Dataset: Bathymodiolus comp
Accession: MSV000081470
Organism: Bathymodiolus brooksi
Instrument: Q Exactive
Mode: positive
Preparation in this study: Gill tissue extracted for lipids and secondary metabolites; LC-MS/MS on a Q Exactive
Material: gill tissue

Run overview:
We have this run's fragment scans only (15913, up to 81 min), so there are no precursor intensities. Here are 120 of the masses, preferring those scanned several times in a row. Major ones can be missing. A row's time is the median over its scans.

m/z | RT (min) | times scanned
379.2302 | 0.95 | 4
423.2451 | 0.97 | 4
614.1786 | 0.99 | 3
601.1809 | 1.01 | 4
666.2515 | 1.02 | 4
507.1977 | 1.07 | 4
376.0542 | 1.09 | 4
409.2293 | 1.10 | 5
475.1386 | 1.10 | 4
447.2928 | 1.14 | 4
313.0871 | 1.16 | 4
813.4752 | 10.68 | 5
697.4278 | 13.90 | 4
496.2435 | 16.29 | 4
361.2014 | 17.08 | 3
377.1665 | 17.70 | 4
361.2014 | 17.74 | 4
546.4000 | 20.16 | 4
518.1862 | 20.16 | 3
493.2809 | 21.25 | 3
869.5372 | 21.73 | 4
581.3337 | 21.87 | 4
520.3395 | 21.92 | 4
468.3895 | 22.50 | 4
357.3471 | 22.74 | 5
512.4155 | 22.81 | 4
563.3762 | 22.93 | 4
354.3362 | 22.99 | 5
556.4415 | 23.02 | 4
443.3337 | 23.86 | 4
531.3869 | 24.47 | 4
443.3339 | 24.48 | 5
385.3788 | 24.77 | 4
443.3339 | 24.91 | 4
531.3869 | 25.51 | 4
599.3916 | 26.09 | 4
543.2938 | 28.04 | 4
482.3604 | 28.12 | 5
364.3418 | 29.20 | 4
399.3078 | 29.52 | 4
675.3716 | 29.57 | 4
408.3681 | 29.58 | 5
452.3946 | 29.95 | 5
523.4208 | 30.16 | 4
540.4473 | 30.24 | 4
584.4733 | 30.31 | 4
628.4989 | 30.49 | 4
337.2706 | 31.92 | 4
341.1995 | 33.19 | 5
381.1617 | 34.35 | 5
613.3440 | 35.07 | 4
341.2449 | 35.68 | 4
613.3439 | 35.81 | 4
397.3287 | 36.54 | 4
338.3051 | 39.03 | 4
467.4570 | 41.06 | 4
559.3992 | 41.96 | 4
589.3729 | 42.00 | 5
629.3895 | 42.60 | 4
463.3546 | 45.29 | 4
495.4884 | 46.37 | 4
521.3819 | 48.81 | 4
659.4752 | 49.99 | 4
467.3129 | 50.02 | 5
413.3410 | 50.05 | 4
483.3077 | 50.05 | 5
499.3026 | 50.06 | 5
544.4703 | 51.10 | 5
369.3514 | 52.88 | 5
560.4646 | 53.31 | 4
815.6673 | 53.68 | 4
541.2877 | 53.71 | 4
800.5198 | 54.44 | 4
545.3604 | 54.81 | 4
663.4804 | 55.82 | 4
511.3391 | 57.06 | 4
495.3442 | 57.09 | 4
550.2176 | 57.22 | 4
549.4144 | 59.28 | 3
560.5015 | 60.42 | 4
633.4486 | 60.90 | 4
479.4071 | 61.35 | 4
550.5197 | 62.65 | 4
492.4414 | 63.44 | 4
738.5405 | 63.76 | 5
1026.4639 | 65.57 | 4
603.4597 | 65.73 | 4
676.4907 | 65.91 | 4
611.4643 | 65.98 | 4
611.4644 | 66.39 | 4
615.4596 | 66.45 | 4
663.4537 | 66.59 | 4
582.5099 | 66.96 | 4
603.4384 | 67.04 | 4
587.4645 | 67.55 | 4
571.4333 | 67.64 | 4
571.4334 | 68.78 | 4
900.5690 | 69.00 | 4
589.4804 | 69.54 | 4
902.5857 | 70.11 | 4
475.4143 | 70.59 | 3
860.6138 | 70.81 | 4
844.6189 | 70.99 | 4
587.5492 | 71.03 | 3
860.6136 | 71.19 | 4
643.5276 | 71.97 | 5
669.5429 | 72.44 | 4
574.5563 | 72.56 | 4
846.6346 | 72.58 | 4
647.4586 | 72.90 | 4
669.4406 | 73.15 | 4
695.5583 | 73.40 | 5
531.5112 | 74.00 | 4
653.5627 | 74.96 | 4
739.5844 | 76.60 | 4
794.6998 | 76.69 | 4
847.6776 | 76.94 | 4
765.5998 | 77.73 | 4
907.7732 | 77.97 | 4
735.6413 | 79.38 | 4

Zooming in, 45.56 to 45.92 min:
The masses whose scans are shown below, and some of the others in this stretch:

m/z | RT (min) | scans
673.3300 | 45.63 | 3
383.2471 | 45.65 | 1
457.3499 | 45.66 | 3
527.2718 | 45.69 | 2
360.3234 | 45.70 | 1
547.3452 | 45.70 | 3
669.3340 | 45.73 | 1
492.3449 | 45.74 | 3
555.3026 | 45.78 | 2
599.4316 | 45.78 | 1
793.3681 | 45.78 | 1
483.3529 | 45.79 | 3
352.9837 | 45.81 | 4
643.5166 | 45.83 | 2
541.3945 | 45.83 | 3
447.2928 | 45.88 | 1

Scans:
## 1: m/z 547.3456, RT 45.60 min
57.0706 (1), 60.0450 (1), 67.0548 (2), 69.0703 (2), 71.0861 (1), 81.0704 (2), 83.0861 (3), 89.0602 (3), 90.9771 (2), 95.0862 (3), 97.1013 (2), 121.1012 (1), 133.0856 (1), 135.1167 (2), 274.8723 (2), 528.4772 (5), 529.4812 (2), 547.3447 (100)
Fragments with one fitting formula: 121.1012 C9H13+, 97.1013 C7H13+, 95.0862 C7H11+, 89.0602 C4H9O2+, 83.0861 C6H11+, 81.0704 C6H9+, 71.0861 C5H11+, 69.0703 C5H9+, 67.0548 C5H7+, 60.0450 C2H6NO+. No formula scored well. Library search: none.

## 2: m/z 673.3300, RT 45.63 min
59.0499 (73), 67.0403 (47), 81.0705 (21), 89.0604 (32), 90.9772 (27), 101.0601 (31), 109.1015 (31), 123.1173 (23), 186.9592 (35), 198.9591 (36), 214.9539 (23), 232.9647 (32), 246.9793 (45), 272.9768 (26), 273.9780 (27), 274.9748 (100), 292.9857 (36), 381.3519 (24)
Fragments with one fitting formula: 123.1173 C9H15+, 109.1015 C8H13+, 101.0601 C5H9O2+, 89.0604 C4H9O2+, 81.0705 C6H9+. No formula scored well. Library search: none.

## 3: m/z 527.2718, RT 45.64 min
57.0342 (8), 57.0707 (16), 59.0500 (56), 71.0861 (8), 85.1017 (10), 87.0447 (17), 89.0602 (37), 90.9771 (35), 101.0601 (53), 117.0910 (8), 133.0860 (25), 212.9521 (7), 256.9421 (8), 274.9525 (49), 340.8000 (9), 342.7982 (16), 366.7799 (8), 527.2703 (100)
Fragments with one fitting formula: 133.0860 C6H13O3+, 117.0910 C6H13O2+, 101.0601 C5H9O2+, 89.0602 C4H9O2+, 87.0447 C4H7O2+, 85.1017 C6H13+, 71.0861 C5H11+. No formula scored well. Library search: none.

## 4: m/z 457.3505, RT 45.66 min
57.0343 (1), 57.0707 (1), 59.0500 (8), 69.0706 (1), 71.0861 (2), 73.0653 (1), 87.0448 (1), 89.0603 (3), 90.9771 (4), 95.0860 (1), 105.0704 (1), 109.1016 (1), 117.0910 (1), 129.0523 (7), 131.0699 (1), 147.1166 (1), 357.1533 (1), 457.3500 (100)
Fragments with one fitting formula: 117.0910 C6H13O2+, 109.1016 C8H13+, 105.0704 C8H9+, 95.0860 C7H11+, 89.0603 C4H9O2+, 87.0448 C4H7O2+, 73.0653 C4H9O+, 71.0861 C5H11+, 69.0706 C5H9+. No formula scored well. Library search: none.

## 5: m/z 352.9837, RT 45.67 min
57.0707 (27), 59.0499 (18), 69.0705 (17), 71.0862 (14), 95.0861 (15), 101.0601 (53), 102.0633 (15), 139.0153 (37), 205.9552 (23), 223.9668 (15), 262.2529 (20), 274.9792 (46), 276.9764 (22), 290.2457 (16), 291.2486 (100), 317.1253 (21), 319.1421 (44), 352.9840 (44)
Fragments with one fitting formula: 101.0601 C5H9O2+, 95.0861 C7H11+, 71.0862 C5H11+, 69.0705 C5H9+. No formula scored well. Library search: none.

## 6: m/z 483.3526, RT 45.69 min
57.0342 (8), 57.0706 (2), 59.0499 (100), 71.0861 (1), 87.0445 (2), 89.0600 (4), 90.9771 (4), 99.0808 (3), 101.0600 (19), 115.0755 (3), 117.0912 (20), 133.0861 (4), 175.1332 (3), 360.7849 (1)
PPG (8), C24H50O9, [M+H]+, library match (level 2). SMILES CC(O)COC(C)COC(C)COC(C)COC(C)COC(C)COC(C)COC(C)CO.
Fragment ions: m/z 175.1332 C9H19O3+ | m/z 117.0912 C6H13O2+ | m/z 115.0755 C6H11O2+ | m/z 99.0808 C6H11O+ | m/z 59.0499 C3H7O+ | m/z 57.0342 C3H5O+

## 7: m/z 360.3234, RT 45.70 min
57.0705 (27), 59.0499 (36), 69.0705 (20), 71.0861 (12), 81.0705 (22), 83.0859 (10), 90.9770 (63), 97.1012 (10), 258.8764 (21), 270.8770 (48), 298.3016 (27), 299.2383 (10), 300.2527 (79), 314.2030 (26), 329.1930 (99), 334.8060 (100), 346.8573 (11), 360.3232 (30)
Ion formula C22H43NNaO+; adduct and structure open. This ion alone may not settle the call.

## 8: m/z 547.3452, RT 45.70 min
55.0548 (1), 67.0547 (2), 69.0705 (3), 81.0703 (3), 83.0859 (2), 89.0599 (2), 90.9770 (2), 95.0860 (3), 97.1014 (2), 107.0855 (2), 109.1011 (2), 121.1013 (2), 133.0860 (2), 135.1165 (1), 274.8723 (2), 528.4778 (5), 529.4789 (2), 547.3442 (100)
Fragments with one fitting formula: 133.0860 C6H13O3+, 121.1013 C9H13+, 109.1011 C8H13+, 107.0855 C8H11+, 97.1014 C7H13+, 95.0860 C7H11+, 89.0599 C4H9O2+, 83.0859 C6H11+, 81.0703 C6H9+, 69.0705 C5H9+, 67.0547 C5H7+, 55.0548 C4H7+. No formula scored well. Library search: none.

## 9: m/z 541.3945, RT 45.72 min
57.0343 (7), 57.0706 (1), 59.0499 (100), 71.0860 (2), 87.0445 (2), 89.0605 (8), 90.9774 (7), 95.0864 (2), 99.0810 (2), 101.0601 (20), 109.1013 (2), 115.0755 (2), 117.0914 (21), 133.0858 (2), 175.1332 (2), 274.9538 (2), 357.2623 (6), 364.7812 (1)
Tentatively PPG (9), CC(O)COC(C)COC(C)COC(C)COC(C)COC(C)COC(C)COC(C)COC(C)CO (C27H56O10, [M+H]+).
Fragment ions: m/z 117.0914 C6H13O2+ | m/z 101.0601 C5H9O2+ | m/z 89.0605 C4H9O2+ | m/z 59.0499 C3H7O+ | m/z 57.0343 C3H5O+
Ranked candidates for C27H56O10 [M+H]+: PPG (9), CC(O)COC(C)COC(C)COC(C)COC(C)COC(C)COC(C)COC(C)COC(C)CO (0.62) | something else (0.38)

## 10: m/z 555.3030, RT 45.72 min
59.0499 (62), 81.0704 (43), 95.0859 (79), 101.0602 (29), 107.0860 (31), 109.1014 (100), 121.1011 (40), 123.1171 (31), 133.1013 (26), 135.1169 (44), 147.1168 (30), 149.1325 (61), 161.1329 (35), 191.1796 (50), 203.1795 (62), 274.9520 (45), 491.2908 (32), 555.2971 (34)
Best ion formula, uncertain: C36H44O3P+. This spectrum alone may not be enough to confirm it.
Fragment ions: m/z 203.1795 C15H23+ | m/z 191.1796 C14H23+ | m/z 161.1329 C12H17+ | m/z 149.1325 C11H17+ | m/z 147.1168 C11H15+ | m/z 135.1169 C10H15+ | m/z 133.1013 C10H13+ | m/z 123.1171 C9H15+ | m/z 121.1011 C9H13+ | m/z 109.1014 C8H13+ | m/z 107.0860 C8H11+ | m/z 95.0859 C7H11+ | m/z 81.0704 C6H9+

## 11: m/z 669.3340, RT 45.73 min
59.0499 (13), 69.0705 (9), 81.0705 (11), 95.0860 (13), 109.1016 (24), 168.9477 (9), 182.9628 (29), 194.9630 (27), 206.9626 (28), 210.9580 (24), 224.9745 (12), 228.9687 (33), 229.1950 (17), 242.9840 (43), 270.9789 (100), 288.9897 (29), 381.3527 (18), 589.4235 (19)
Fragments with one fitting formula: 109.1016 C8H13+, 95.0860 C7H11+, 81.0705 C6H9+, 69.0705 C5H9+. No formula scored well. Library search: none.

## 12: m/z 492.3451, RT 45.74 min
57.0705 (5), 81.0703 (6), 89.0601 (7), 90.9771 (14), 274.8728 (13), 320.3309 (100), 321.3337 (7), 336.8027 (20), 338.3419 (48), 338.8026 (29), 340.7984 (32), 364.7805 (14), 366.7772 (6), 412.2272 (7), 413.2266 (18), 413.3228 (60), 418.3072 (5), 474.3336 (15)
Best ion formula, uncertain: C25H51NO6P+. This ion alone may not settle the call.

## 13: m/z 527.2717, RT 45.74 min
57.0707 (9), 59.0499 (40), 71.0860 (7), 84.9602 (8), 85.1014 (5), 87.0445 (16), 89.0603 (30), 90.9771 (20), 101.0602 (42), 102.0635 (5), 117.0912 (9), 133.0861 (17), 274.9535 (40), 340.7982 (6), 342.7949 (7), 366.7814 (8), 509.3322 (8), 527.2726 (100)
Fragments with one fitting formula: 133.0861 C6H13O3+, 117.0912 C6H13O2+, 101.0602 C5H9O2+, 89.0603 C4H9O2+, 87.0445 C4H7O2+, 85.1014 C6H13+, 71.0860 C5H11+. No formula scored well. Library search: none.

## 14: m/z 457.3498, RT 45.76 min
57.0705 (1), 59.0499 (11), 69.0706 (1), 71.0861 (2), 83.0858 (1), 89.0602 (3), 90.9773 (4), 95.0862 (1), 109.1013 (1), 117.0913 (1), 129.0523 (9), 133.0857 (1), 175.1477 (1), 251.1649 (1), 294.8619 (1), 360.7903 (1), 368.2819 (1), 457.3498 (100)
Fragments with one fitting formula: 117.0913 C6H13O2+, 109.1013 C8H13+, 95.0862 C7H11+, 89.0602 C4H9O2+, 83.0858 C6H11+, 71.0861 C5H11+, 69.0706 C5H9+, 57.0705 C4H9+. No formula scored well. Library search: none.

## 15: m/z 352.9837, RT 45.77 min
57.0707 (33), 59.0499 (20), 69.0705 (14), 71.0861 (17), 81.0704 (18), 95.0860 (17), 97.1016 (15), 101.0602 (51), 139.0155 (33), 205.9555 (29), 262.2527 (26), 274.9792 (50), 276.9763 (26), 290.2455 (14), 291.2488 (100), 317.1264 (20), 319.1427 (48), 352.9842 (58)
Fragments with one fitting formula: 101.0602 C5H9O2+, 97.1016 C7H13+, 95.0860 C7H11+, 81.0704 C6H9+, 71.0861 C5H11+, 69.0705 C5H9+. No formula scored well. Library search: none.

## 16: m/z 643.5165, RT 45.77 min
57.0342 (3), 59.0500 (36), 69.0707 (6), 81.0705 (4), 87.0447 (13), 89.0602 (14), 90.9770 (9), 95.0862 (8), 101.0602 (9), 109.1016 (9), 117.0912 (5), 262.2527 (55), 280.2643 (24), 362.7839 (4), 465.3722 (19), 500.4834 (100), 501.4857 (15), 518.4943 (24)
[M+H]+ of C36H71N2O5P; a weak lead is CCCCCCCCCC=CCCC=CC(O)C(COP(=O)(O)CCN)NC(=O)CCCCCCCCCCCCCCC or something close to it.
Fragment ions: m/z 518.4943 C34H64NO2+ (loss of C2H8NO3P) | m/z 500.4834 C34H62NO+ | m/z 465.3722 C25H54O5P+ (loss of C11H18N2) | m/z 280.2643 C18H34NO+ | m/z 117.0912 C6H13O2+ | m/z 109.1016 C8H13+ | m/z 101.0602 C5H9O2+ | m/z 95.0862 C7H11+ | m/z 87.0447 C4H7O2+ | m/z 81.0705 C6H9+ | m/z 69.0707 C5H9+ | m/z 59.0500 C3H7O+
Ranked candidates for C36H71N2O5P [M+H]+: CCCCCCCCCC=CCCC=CC(O)C(COP(=O)(O)CCN)NC(=O)CCCCCCCCCCCCCCC (0.37) | something else (0.63)

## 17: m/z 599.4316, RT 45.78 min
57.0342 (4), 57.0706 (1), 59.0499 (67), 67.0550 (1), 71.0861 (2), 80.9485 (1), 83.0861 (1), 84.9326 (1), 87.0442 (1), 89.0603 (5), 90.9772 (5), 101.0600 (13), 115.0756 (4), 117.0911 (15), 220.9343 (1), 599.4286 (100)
Fragments with one fitting formula: 117.0911 C6H13O2+, 115.0756 C6H11O2+, 101.0600 C5H9O2+, 89.0603 C4H9O2+. No formula scored well. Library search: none.

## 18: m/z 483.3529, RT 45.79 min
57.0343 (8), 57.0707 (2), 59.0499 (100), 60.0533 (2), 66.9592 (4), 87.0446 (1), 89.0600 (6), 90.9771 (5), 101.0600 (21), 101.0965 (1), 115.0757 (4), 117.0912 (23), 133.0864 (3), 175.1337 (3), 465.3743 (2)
[M+H]+ of C24H50O9: PPG (8), CC(O)COC(C)COC(C)COC(C)COC(C)COC(C)COC(C)COC(C)CO, or an isomer much like it.
Fragment ions: m/z 117.0912 C6H13O2+ | m/z 101.0600 C5H9O2+ | m/z 89.0600 C4H9O2+ | m/z 59.0499 C3H7O+ | m/z 57.0343 C3H5O+
Ranked candidates for C24H50O9 [M+H]+: PPG (8), CC(O)COC(C)COC(C)COC(C)COC(C)COC(C)COC(C)COC(C)CO (0.44) | something else (0.56)

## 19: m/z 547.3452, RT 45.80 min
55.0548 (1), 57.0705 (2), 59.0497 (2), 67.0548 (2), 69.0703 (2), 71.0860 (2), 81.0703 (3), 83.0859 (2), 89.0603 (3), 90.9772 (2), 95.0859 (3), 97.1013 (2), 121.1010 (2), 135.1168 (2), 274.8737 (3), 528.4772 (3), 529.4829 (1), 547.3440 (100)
Ion C26H52NaO10+, likely [M+Na]+ of C26H52O10; structure open. This ion alone may not settle the call.
Fragment ions: m/z 547.3440 precursor | m/z 135.1168 C10H15+ | m/z 121.1010 C9H13+ | m/z 97.1013 C7H13+ | m/z 95.0859 C7H11+ | m/z 89.0603 C4H9O2+ | m/z 83.0859 C6H11+ | m/z 81.0703 C6H9+ | m/z 71.0860 C5H11+ | m/z 69.0703 C5H9+ | m/z 67.0548 C5H7+ | m/z 59.0497 C3H7O+ | m/z 57.0705 C4H9+ | m/z 55.0548 C4H7+

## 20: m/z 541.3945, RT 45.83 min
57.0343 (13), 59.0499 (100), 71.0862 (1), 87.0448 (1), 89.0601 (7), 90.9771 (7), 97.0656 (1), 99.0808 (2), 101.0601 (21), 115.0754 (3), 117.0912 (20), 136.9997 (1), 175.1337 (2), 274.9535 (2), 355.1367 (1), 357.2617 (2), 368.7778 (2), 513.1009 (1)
Tentatively PPG (9), CC(O)COC(C)COC(C)COC(C)COC(C)COC(C)COC(C)COC(C)COC(C)CO (C27H56O10, [M+H]+).
Fragment ions: m/z 117.0912 C6H13O2+ | m/z 101.0601 C5H9O2+ | m/z 89.0601 C4H9O2+ | m/z 59.0499 C3H7O+ | m/z 57.0343 C3H5O+
Ranked candidates for C27H56O10 [M+H]+: PPG (9), CC(O)COC(C)COC(C)COC(C)COC(C)COC(C)COC(C)COC(C)COC(C)CO (0.62) | something else (0.38)

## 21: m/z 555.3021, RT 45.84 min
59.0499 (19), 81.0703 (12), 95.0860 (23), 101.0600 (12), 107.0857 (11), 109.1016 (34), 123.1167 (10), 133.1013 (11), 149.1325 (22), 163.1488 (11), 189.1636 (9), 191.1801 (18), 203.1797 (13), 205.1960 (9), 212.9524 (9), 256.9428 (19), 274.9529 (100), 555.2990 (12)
Fragments with one fitting formula: 163.1488 C12H19+, 149.1325 C11H17+, 133.1013 C10H13+, 123.1167 C9H15+, 109.1016 C8H13+, 107.0857 C8H11+, 101.0600 C5H9O2+, 95.0860 C7H11+, 81.0703 C6H9+. No formula scored well. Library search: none.

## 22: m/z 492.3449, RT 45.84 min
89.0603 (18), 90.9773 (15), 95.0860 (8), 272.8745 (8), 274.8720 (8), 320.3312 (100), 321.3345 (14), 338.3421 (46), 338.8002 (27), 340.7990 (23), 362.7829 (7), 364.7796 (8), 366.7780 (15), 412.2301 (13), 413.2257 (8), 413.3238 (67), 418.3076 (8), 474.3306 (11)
Best ion formula, uncertain: C25H51NO6P+. This ion alone may not settle the call.

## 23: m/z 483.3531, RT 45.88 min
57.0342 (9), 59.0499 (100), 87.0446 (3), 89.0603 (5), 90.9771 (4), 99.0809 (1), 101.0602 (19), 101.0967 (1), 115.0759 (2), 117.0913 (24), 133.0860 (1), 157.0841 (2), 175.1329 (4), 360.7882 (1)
Putatively PPG (8) (C24H50O9, [M+H]+): CC(CO)OCC(C)OCC(C)OCC(C)OCC(C)OCC(C)OCC(C)OCC(C)O.
Fragment ions: m/z 175.1329 C9H19O3+ | m/z 117.0913 C6H13O2+ | m/z 115.0759 C6H11O2+ | m/z 101.0967 C6H13O+ | m/z 99.0809 C6H11O+ | m/z 59.0499 C3H7O+ | m/z 57.0342 C3H5O+

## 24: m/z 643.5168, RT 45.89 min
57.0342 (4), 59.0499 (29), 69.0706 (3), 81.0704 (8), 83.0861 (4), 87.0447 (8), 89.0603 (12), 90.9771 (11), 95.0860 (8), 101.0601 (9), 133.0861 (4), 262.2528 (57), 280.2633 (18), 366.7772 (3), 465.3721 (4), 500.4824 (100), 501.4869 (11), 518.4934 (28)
Ion formula C36H72N2O5P+; adduct and structure open.

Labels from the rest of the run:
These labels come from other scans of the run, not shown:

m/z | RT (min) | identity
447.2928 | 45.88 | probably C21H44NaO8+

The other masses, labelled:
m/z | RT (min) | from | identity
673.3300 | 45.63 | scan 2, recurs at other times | unassigned (perhaps background, or a peak's tail)
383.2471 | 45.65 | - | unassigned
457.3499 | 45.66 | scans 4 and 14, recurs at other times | unassigned (perhaps background, or a peak's tail)
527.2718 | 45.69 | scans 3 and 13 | unassigned
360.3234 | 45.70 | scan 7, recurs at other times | probably C22H43NNaO+ (perhaps background, or a peak's tail)
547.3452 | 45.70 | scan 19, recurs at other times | probably C26H52O10 [M+Na]+ (perhaps background, or a peak's tail)
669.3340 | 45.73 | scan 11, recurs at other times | unassigned (perhaps background, or a peak's tail)
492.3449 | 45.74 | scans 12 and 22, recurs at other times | tentatively C25H51NO6P+ (perhaps background, or a peak's tail)
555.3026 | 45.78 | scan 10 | tentatively C36H44O3P+
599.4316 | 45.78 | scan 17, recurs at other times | unassigned (perhaps background, or a peak's tail)
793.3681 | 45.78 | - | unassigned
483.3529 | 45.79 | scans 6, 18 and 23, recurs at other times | putatively PPG (8), C24H50O9 [M+H]+, usually a lab contaminant (perhaps background, or a peak's tail)
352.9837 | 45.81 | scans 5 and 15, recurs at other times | unassigned (perhaps background, or a peak's tail)
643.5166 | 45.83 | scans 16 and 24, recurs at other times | tentatively CCCCCCCCCC=CCCC=CC(O)C(COP(=O)(O)CCN)NC(=O)CCCCCCCCCCCCCCC or an isomer, C36H71N2O5P [M+H]+ (perhaps background, or a peak's tail)
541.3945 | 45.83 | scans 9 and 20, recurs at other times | tentatively PPG (9), C27H56O10 [M+H]+, usually a lab contaminant (perhaps background, or a peak's tail)